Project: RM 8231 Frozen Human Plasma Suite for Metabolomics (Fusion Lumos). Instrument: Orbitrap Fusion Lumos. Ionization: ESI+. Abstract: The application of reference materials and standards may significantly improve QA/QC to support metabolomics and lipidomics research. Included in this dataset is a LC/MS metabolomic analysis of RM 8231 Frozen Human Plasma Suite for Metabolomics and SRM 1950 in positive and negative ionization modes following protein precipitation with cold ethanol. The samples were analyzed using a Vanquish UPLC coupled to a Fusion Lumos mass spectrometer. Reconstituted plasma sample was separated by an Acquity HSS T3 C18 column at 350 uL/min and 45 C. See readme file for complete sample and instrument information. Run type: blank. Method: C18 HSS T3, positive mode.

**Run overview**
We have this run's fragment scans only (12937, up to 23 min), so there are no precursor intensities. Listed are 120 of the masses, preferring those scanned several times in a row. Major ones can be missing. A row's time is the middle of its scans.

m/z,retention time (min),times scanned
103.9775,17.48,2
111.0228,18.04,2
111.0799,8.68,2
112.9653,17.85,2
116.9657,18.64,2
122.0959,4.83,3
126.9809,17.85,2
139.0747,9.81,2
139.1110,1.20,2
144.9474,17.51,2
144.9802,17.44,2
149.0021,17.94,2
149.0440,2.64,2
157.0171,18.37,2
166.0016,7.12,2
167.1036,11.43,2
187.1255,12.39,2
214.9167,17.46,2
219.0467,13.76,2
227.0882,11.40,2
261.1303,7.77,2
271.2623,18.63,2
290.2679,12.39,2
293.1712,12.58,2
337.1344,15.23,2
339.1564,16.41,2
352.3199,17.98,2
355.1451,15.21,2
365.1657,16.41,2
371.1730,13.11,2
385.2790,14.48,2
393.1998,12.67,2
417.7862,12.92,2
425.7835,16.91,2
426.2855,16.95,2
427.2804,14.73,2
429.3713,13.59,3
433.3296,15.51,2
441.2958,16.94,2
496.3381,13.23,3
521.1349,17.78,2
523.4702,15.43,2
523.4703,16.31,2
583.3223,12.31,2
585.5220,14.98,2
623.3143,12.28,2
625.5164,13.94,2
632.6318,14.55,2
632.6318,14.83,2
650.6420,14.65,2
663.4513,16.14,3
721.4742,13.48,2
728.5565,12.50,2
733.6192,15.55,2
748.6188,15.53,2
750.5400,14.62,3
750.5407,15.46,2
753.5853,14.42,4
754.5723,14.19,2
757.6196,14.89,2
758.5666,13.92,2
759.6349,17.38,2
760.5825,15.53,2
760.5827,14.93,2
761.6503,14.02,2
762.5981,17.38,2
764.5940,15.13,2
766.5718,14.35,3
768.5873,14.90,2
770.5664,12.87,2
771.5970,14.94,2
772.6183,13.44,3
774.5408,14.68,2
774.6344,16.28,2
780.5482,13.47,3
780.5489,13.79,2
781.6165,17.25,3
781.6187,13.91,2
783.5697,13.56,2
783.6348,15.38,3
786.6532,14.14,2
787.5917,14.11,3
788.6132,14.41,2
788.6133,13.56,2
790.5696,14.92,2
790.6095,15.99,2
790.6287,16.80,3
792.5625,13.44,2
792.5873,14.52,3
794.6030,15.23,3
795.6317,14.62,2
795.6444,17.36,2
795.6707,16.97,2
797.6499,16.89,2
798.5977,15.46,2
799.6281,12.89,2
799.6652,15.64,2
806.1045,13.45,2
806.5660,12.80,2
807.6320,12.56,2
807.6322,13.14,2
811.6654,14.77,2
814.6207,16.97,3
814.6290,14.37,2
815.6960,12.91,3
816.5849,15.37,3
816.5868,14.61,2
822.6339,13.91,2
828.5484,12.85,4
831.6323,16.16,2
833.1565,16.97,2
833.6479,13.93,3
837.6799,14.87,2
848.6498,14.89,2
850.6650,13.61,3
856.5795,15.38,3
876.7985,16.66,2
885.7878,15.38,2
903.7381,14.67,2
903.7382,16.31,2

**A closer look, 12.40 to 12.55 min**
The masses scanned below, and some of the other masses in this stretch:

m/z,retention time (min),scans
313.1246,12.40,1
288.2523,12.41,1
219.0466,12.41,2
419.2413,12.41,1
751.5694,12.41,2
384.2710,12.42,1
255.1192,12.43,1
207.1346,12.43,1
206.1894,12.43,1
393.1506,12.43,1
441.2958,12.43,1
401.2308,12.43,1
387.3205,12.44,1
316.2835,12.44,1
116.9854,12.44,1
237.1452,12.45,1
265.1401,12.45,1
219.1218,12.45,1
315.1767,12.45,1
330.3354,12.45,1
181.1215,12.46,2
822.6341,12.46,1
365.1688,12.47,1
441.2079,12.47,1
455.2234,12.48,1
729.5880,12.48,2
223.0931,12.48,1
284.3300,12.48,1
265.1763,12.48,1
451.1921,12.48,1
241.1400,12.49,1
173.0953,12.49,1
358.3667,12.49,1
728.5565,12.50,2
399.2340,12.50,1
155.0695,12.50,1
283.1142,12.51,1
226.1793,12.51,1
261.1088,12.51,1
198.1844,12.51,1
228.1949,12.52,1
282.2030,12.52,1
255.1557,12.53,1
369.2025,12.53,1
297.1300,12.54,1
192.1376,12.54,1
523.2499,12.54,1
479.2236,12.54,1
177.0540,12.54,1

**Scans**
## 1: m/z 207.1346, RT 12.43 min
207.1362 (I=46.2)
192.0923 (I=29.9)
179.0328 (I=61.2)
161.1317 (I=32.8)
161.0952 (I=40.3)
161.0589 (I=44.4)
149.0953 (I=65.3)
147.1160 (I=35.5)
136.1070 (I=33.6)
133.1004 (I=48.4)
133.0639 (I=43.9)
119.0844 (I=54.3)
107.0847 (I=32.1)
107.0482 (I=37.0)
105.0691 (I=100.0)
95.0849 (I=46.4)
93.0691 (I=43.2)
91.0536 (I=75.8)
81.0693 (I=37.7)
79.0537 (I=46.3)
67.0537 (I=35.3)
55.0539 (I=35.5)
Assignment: Composition C13H19O2+; not identified further. Confidence 0.92.
Peaks: 55.0539 C4H7+; 67.0537 C5H7+; 79.0537 C6H7+; 81.0693 C6H9+; 91.0536 C7H7+; 93.0691 C7H9+; 95.0849 C7H11+; 105.0691 C8H9+; 107.0482 C7H7O+; 107.0847 C8H11+; 119.0844 C9H11+ (C4H8O2 lost); 133.0639 C9H9O+ (C4H10O lost); 133.1004 C10H13+ (C3H6O2 lost); 147.1160 C11H15+ (C2H4O2 lost); 149.0953 C10H13O+ (C3H6O lost); 161.0952 C11H13O+ (C2H6O lost); 161.1317 C12H17+ (CH2O2 lost); 207.1362 C13H19O2+ (precursor)

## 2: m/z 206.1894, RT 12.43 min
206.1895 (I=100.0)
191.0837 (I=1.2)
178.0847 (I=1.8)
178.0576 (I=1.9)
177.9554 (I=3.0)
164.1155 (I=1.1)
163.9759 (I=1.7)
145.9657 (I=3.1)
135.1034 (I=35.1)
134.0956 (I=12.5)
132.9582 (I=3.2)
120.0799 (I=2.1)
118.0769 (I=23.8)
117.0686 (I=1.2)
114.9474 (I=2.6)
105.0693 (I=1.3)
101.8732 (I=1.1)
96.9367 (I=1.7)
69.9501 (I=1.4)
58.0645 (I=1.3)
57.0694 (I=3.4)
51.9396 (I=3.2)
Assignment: Ion C14H24N+, likely [M+H]+ of C14H23N; structure open. Confidence 0.84.
Ranked candidates for C14H23N [M+H]+: 4-(2,4,4-trimethylpentan-2-yl)aniline, CC(C)(C)CC(C)(C)c1ccc(N)cc1 0.35; something else 0.65
Peaks: 57.0694 C4H9+; 118.0769 C9H10+•; 134.0956 C9H12N+ (C5H12 lost); 135.1034 C9H13N+•; 206.1895 C14H24N+ (precursor)

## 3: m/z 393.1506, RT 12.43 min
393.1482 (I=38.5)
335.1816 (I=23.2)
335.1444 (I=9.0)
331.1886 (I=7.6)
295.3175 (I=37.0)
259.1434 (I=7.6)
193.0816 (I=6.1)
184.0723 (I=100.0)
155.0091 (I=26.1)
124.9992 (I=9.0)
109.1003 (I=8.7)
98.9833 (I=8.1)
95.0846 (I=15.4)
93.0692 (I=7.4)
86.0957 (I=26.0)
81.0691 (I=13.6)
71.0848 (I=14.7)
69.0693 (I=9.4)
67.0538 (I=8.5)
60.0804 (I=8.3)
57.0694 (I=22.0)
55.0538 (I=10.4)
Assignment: Fragments with one fitting formula: 109.1003 C8H13+, 95.0846 C7H11+, 93.0692 C7H9+, 86.0957 C5H12N+, 81.0691 C6H9+, 71.0848 C5H11+, 69.0693 C5H9+, 67.0538 C5H7+, 60.0804 C3H10N+, 57.0694 C4H9+, 55.0538 C4H7+.

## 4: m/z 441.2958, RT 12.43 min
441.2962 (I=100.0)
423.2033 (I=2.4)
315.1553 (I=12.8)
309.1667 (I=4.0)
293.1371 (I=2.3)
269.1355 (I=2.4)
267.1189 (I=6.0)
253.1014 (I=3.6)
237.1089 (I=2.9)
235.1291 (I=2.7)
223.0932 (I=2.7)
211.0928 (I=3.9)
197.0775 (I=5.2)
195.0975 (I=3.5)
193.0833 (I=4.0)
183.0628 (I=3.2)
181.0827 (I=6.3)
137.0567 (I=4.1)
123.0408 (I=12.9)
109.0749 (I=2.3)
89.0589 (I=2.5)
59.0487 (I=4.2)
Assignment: Ion C26H42NaO4+, likely [M+Na]+ of C26H42O4; structure open. Confidence 0.79. Likely class: Benzene and substituted derivatives.
Ranked candidates for C26H42O4 [M+Na]+: Diisononyl phthalate, CC(C)CCCCCCOC(=O)c1ccccc1C(=O)OCCCCCCC(C)C 0.35; Bis(3,5,5-trimethylhexyl) phthalate, CC(CCOC(=O)c1ccccc1C(=O)OCCC(C)CC(C)(C)C)CC(C)(C)C 0.08; bis(2,6-dimethylheptyl) benzene-1,2-dicarboxylate, CC(C)CCCC(C)COC(=O)c1ccccc1C(=O)OCC(C)CCCC(C)C 0.03; something else 0.54
Peaks: 59.0487 C3H7O+; 123.0408 C5H8NaO2+; 137.0567 C6H10NaO2+; 181.0827 C8H14NaO3+; 195.0975 C9H16NaO3+; 197.0775 C8H14NaO4+; 211.0928 C9H16NaO4+; 223.0932 C10H16NaO4+; 235.1291 C12H20NaO3+; 237.1089 C11H18NaO4+; 315.1553 C17H24NaO4+; 441.2962 C26H42NaO4+ (precursor)

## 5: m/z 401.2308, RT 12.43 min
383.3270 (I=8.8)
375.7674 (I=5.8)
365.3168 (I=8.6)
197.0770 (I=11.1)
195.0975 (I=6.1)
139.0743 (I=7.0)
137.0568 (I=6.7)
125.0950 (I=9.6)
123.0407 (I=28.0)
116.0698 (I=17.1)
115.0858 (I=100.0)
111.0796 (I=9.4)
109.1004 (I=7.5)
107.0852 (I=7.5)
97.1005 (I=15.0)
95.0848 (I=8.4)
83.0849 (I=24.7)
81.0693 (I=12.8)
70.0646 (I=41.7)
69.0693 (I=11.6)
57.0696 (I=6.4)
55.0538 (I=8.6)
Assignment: Fragments with one fitting formula: 125.0950 C8H13O+, 116.0698 C5H10NO2+, 115.0858 C5H11N2O+, 111.0796 C7H11O+, 109.1004 C8H13+, 107.0852 C8H11+, 97.1005 C7H13+, 95.0848 C7H11+, 83.0849 C6H11+, 81.0693 C6H9+, 70.0646 C4H8N+, 69.0693 C5H9+, 57.0696 C4H9+, 55.0538 C4H7+. Possible markers: 70.0646 (proline immonium).

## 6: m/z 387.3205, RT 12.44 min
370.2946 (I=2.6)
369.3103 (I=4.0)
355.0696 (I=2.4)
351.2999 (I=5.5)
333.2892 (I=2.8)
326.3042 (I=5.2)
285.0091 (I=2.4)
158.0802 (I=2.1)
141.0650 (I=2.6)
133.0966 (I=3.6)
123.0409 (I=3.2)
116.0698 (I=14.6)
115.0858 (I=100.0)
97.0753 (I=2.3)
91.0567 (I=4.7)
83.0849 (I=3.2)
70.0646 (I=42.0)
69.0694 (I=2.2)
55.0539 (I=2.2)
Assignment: [M+H]+ of C21H42N2O4; a weak lead is 3-hydroxyhexadecanoyl ornithine, CCCCCCCCCCCCCC(O)CC(=O)NC(CCCN)C(=O)O or something close to it. Confidence 0.55. Likely class: Carboxylic acids and derivatives.
Peaks: 70.0646 C4H8N+; 115.0858 C5H11N2O+; 116.0698 C5H10NO2+

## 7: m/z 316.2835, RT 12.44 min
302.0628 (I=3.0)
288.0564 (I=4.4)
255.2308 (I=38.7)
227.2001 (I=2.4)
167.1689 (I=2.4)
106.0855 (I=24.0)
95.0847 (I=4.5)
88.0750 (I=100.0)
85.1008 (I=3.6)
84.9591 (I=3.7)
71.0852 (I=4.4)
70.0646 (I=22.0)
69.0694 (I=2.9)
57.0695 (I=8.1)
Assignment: Ion C18H38NO3+, likely [M+H]+ of C18H37NO3; structure open. Confidence 0.95. Likely class: Fatty Acyls.
Ranked candidates for C18H37NO3 [M+H]+: N,N-bis(2-hydroxyethyl)tetradecanamide, CCCCCCCCCCCCCC(=O)N(CCO)CCO 0.54; something else 0.46
Peaks: 57.0695 C4H9+; 70.0646 C4H8N+; 71.0852 C5H11+; 88.0750 C4H10NO+; 95.0847 C7H11+; 106.0855 C4H12NO2+; 255.2308 C16H31O2+ (C2H7NO lost)

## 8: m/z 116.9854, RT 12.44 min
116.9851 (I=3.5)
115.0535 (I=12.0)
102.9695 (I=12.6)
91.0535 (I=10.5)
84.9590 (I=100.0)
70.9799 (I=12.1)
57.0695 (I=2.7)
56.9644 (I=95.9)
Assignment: Likely inorganic or metal-containing ion. Confidence 0.80.

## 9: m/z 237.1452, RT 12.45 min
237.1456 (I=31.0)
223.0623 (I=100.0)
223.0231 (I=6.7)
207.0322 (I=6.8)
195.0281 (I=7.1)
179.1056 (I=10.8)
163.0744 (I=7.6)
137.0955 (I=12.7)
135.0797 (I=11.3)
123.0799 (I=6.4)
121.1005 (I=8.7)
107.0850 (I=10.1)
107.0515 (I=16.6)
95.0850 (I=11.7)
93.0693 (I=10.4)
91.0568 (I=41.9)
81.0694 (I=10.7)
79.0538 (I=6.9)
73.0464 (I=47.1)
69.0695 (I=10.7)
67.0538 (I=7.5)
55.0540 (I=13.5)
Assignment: Likely siloxane background ion. Confidence 0.95.

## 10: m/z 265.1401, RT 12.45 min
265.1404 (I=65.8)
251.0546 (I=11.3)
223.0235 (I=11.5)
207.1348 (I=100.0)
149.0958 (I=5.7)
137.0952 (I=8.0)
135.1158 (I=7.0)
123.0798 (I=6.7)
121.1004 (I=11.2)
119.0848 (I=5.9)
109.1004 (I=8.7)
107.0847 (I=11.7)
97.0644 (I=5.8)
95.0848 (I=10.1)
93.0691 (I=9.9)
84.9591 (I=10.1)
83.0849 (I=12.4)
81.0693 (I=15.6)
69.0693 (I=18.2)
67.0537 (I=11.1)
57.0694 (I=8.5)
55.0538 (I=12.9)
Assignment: Fragments with one fitting formula: 137.0952 C9H13O+, 135.1158 C10H15+, 123.0798 C8H11O+, 121.1004 C9H13+, 109.1004 C8H13+, 107.0847 C8H11+, 97.0644 C6H9O+, 95.0848 C7H11+, 93.0691 C7H9+, 83.0849 C6H11+, 81.0693 C6H9+, 69.0693 C5H9+, 67.0537 C5H7+, 57.0694 C4H9+, 55.0538 C4H7+.

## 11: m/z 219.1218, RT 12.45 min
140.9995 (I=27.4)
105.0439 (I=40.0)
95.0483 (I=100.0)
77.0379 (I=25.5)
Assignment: Tentative composition C10H19O5+. Another ion of the same compound would help confirm this. Confidence 0.68.
Peaks: 77.0379 C6H5+; 95.0483 C6H7O+

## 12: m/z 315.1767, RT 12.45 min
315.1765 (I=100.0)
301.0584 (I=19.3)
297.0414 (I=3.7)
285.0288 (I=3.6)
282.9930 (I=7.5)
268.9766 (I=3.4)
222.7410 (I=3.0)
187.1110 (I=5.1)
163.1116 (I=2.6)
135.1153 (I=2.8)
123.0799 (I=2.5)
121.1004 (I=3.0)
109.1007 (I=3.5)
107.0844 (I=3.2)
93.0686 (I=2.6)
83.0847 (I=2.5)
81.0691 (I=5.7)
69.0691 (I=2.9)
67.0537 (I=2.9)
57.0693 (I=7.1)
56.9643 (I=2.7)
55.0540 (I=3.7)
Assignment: Fragments with one fitting formula: 135.1153 C10H15+, 123.0799 C8H11O+, 121.1004 C9H13+, 109.1007 C8H13+, 107.0844 C8H11+, 83.0847 C6H11+, 81.0691 C6H9+, 69.0691 C5H9+, 67.0537 C5H7+, 57.0693 C4H9+, 55.0540 C4H7+.

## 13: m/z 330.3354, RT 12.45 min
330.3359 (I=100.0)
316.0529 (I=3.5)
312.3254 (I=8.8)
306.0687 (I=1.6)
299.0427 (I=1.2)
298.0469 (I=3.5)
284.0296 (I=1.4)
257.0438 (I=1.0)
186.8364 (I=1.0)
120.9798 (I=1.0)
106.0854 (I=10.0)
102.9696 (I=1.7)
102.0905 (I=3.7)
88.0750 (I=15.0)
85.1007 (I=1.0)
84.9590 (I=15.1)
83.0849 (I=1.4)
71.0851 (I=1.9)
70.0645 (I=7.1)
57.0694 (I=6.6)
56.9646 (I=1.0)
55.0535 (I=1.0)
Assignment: Composition C20H44NO2+; not identified further. Confidence 1.00.
Peaks: 55.0535 C4H7+; 57.0694 C4H9+; 71.0851 C5H11+; 83.0849 C6H11+; 85.1007 C6H13+; 330.3359 C20H44NO2+ (precursor)

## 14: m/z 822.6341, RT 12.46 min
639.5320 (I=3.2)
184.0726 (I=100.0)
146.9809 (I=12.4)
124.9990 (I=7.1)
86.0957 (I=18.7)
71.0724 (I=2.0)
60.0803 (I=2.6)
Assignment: Probably PC O-40:5, C48H88NO7P, as [M+H]+. Confidence 0.89.
Peaks: 86.0957 C5H12N+; 124.9990 C2H6O4P+; 184.0726 C5H15NO4P+

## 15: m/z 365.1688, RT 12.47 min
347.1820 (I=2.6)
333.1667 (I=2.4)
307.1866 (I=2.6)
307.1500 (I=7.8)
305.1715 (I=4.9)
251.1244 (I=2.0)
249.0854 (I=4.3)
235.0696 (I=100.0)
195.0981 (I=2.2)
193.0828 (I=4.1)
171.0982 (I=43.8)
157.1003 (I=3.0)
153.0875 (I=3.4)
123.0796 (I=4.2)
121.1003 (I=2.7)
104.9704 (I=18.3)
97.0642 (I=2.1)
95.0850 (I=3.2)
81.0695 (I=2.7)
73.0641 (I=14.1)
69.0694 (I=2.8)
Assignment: Ion C14H31NaO7P+, likely [M+Na]+ of C14H31O7P; structure open. Confidence 0.72.
Peaks: 73.0641 C4H9O+; 104.9704 H3NaO3P+; 123.0796 C8H11O+; 171.0982 C7H16NaO3+; 235.0696 C7H17NaO5P+

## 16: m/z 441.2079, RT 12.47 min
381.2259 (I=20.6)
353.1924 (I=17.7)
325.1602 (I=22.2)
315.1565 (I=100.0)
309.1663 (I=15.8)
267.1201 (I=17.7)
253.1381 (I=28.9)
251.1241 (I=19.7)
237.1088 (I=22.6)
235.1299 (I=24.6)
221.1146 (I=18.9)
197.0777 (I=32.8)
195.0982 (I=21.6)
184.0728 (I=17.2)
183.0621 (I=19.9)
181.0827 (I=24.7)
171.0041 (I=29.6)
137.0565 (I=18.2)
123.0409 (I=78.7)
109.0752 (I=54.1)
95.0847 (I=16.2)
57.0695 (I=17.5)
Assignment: Tentative composition C20H34NaO9+. Another ion of the same compound would help confirm this. Confidence 0.59.
Peaks: 57.0695 C4H9+; 95.0847 C7H11+; 123.0409 C5H8NaO2+; 137.0565 C6H10NaO2+; 181.0827 C8H14NaO3+; 183.0621 C7H12NaO4+; 195.0982 C9H16NaO3+; 197.0777 C8H14NaO4+; 221.1146 C13H17O3+; 237.1088 C11H18NaO4+; 251.1241 C12H20NaO4+; 267.1201 C14H19O5+; 309.1663 C17H25O5+; 315.1565 C19H23O4+; 325.1602 C15H26NaO6+; 353.1924 C19H29O6+

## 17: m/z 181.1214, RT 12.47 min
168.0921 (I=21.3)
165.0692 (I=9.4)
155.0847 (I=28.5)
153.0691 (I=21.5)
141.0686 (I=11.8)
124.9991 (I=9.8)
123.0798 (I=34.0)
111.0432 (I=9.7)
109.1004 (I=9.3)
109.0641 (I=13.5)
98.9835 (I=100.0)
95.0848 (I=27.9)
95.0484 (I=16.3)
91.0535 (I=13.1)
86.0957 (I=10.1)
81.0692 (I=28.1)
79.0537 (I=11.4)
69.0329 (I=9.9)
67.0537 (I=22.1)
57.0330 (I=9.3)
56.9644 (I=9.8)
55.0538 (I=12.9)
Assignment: Fragments with one fitting formula: 123.0798 C8H11O+, 111.0432 C6H7O2+, 109.1004 C8H13+, 109.0641 C7H9O+, 95.0848 C7H11+, 95.0484 C6H7O+, 91.0535 C7H7+, 86.0957 C5H12N+, 81.0692 C6H9+, 79.0537 C6H7+, 69.0329 C4H5O+, 67.0537 C5H7+, 57.0330 C3H5O+, 55.0538 C4H7+.

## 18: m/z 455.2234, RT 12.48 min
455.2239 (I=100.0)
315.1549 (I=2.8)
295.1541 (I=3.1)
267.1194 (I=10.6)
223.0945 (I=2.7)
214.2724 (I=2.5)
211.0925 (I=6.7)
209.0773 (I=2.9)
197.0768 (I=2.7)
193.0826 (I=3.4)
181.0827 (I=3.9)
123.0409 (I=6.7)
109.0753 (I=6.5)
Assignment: Tentative composition C21H36NaO9+. Confidence 0.61.
Peaks: 123.0409 C5H8NaO2+; 181.0827 C8H14NaO3+; 193.0826 C9H14NaO3+; 197.0768 C8H14NaO4+; 209.0773 C9H14NaO4+; 211.0925 C9H16NaO4+; 223.0945 C12H15O4+; 455.2239 C21H36NaO9+ (precursor)

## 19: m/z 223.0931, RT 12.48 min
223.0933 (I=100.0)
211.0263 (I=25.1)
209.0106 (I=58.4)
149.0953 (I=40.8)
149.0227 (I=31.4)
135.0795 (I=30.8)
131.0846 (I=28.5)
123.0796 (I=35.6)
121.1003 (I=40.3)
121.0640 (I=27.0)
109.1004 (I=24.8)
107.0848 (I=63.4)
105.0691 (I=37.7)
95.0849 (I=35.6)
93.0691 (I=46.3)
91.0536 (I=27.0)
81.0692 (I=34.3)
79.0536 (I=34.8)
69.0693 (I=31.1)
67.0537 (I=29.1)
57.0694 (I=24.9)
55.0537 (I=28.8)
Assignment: Tentative composition C10H16NaO4+. This spectrum alone may not be enough to confirm it. Confidence 0.68.
Peaks: 55.0537 C4H7+; 57.0694 C4H9+; 67.0537 C5H7+; 69.0693 C5H9+; 79.0536 C6H7+; 81.0692 C6H9+; 91.0536 C7H7+; 93.0691 C7H9+; 95.0849 C7H11+; 105.0691 C8H9+; 107.0848 C8H11+; 109.1004 C8H13+; 121.0640 C8H9O+; 121.1003 C9H13+; 123.0796 C8H11O+; 131.0846 C10H11+; 135.0795 C9H11O+; 149.0953 C10H13O+; 223.0933 C10H16NaO4+ (precursor)

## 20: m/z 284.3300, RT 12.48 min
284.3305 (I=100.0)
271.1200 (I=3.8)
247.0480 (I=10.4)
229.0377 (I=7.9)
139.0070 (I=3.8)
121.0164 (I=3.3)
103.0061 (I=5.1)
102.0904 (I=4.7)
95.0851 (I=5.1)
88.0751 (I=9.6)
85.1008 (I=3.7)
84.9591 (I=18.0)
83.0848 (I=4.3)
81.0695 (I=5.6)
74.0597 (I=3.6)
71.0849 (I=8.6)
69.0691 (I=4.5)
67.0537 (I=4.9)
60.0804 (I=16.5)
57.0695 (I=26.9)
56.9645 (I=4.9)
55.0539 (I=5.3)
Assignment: Composition C19H42N+; not identified further.

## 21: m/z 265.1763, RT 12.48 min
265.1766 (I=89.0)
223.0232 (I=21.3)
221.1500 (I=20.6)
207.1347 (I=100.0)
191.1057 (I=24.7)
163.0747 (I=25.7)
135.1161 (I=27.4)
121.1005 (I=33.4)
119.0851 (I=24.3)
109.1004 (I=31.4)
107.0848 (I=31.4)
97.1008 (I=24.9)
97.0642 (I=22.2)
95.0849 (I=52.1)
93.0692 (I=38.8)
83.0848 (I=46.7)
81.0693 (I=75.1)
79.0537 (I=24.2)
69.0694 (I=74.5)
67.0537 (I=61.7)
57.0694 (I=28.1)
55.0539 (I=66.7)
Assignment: Ion C14H26NaO3+, likely [M+Na]+ of C14H26O3; structure open. Another ion of the same compound would help confirm this. Confidence 0.82.
Peaks: 55.0539 C4H7+; 57.0694 C4H9+; 67.0537 C5H7+; 69.0694 C5H9+; 79.0537 C6H7+; 81.0693 C6H9+; 83.0848 C6H11+; 93.0692 C7H9+; 95.0849 C7H11+; 97.0642 C6H9O+; 97.1008 C7H13+; 107.0848 C8H11+; 109.1004 C8H13+; 119.0851 C9H11+; 121.1005 C9H13+; 135.1161 C10H15+; 207.1347 C11H20NaO2+ (C3H6O lost); 221.1500 C12H22NaO2+ (C2H4O lost); 265.1766 C14H26NaO3+ (precursor)

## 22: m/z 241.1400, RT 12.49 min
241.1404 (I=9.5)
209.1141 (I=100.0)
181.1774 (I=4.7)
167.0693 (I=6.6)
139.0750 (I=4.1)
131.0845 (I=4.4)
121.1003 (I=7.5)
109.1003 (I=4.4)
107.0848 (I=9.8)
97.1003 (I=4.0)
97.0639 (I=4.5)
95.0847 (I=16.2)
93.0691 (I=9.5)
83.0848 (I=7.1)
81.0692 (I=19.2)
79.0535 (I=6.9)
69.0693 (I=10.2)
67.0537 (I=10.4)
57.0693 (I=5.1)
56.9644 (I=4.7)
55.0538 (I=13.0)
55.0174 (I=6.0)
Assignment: Ion C11H22NaO4+, likely [M+Na]+ of C11H22O4; structure open. Confidence 0.72.
Peaks: 55.0174 C3H3O+; 55.0538 C4H7+; 57.0693 C4H9+; 67.0537 C5H7+; 69.0693 C5H9+; 79.0535 C6H7+; 81.0692 C6H9+; 83.0848 C6H11+; 93.0691 C7H9+; 95.0847 C7H11+; 97.0639 C6H9O+; 107.0848 C8H11+; 109.1003 C8H13+; 121.1003 C9H13+; 131.0845 C10H11+; 139.0750 C8H11O2+; 209.1141 C10H18NaO3+ (CH4O lost); 241.1404 C11H22NaO4+ (precursor)

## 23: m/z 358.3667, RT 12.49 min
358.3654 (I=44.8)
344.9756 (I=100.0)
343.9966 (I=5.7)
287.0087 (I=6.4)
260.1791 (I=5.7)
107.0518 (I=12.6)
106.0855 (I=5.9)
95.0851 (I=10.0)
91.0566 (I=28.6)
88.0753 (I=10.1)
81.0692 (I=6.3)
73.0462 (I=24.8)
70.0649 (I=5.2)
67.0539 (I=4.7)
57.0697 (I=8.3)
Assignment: Tentative composition C22H48NO2+. This spectrum alone may not be enough to confirm it. Some main peaks are unassigned, so the spectrum may be mixed.

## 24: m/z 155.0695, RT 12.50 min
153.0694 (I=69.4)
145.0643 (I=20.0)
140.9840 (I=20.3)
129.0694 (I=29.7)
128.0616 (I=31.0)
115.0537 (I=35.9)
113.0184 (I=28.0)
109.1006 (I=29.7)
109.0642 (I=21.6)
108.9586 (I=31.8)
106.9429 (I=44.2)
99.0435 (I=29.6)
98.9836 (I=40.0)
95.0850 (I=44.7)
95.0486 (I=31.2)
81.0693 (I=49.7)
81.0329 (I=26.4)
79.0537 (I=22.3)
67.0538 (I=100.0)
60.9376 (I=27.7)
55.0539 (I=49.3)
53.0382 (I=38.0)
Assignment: Composition C8H11O3+; not identified further. Confidence 0.98.
Peaks: 53.0382 C4H5+; 55.0539 C4H7+; 67.0538 C5H7+ (C3H4O3 lost); 79.0537 C6H7+ (C2H4O3 lost); 81.0329 C5H5O+ (C3H6O2 lost); 81.0693 C6H9+ (C2H2O3 lost); 95.0486 C6H7O+ (C2H4O2 lost); 99.0435 C5H7O2+ (C3H4O lost); 109.0642 C7H9O+ (CH2O2 lost)

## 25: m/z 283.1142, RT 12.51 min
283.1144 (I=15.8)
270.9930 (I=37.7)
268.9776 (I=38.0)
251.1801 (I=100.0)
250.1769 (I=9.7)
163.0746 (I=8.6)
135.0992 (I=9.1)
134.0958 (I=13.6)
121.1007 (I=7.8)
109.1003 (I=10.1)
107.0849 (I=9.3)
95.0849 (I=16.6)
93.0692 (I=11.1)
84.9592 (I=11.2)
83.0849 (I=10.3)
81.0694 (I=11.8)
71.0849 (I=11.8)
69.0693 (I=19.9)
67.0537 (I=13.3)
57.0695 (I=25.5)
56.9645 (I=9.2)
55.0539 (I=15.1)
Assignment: Tentative composition C12H20NaO6+. This spectrum alone may not be enough to confirm it.

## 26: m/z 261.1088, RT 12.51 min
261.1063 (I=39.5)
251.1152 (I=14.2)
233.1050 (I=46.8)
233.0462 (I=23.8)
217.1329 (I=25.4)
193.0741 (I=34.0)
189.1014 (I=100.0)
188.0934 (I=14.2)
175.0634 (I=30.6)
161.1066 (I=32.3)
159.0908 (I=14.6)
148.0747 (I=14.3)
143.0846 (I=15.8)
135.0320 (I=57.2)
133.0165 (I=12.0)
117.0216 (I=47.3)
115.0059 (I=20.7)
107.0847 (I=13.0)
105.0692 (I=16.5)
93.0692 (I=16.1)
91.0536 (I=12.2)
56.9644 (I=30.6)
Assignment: Tentative composition C13H18NaO4+. This scan alone may not settle the call. Some main peaks are unassigned, so the spectrum may be mixed.

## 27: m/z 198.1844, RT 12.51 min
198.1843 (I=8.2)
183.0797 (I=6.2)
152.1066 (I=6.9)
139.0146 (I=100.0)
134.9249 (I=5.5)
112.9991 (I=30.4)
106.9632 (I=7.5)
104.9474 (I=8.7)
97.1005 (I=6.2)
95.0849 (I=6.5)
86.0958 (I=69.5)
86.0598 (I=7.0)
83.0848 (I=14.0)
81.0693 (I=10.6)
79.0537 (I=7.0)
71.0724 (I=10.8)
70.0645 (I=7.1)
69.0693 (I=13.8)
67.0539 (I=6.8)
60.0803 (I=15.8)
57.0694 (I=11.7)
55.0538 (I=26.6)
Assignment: Composition C12H24NO+; not identified further. This scan alone may not settle the call. Confidence 0.97.
Peaks: 55.0538 C4H7+; 57.0694 C4H9+; 60.0803 C3H10N+; 67.0539 C5H7+; 69.0693 C5H9+; 70.0645 C4H8N+; 79.0537 C6H7+; 81.0693 C6H9+; 83.0848 C6H11+; 86.0598 C4H8NO+; 86.0958 C5H12N+; 95.0849 C7H11+; 97.1005 C7H13+; 198.1843 C12H24NO+ (precursor)

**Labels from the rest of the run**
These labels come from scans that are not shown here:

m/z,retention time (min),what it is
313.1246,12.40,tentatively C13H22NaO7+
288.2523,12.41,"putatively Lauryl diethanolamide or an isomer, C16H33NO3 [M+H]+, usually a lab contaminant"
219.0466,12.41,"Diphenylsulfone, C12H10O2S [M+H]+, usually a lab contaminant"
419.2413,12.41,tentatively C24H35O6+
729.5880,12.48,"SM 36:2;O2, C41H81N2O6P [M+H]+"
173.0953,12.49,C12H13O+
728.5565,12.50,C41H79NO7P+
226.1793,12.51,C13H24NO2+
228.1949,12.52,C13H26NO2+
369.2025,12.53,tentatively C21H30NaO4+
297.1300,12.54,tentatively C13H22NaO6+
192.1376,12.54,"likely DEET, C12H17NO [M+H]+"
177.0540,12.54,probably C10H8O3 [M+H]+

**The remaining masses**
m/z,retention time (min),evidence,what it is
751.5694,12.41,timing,probably [M+Na]+ of the molecule that gives 729.5880 (SM 36:2;O2)
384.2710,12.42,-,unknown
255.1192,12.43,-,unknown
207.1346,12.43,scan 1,C13H19O2+
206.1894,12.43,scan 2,probably C14H23N [M+H]+
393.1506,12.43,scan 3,unknown
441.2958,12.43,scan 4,probably C26H42O4 [M+Na]+
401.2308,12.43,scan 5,unknown
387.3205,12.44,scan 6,"tentatively 3-hydroxyhexadecanoyl ornithine or an isomer, C21H42N2O4 [M+H]+"
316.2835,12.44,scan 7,probably C18H37NO3 [M+H]+
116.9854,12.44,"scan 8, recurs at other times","probably an inorganic or metal-containing ion (perhaps background, or a peak's tail)"
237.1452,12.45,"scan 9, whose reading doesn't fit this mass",unknown
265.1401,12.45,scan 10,unknown
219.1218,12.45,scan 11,tentatively C10H19O5+
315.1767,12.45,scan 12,unknown
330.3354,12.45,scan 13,C20H44NO2+
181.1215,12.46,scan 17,unknown
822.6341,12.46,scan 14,"likely PC O-40:5, C48H88NO7P [M+H]+"
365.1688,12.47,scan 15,probably C14H31O7P [M+Na]+
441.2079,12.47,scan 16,tentatively C20H34NaO9+
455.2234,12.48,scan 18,tentatively C21H36NaO9+
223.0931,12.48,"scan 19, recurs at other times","tentatively C10H16NaO4+ (perhaps background, or a peak's tail)"
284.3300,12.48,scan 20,probably C19H42N+
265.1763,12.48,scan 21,probably C14H26O3 [M+Na]+
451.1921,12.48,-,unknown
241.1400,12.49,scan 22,probably C11H22O4 [M+Na]+
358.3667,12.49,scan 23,tentatively C22H48NO2+ (the spectrum may be mixed)
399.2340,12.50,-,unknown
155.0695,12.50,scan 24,C8H11O3+
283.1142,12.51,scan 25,tentatively C12H20NaO6+
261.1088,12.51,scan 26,tentatively C13H18NaO4+ (the spectrum may be mixed)
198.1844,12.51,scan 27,probably C12H24NO+
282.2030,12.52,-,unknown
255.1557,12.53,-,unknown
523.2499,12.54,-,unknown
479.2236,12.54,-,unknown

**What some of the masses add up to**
- At 12.48 min, 2 masses probably come from one molecule, SM 36:2;O2 (C41H81N2O6P): 729.5880 [M+H]+ and 751.5694 [M+Na]+.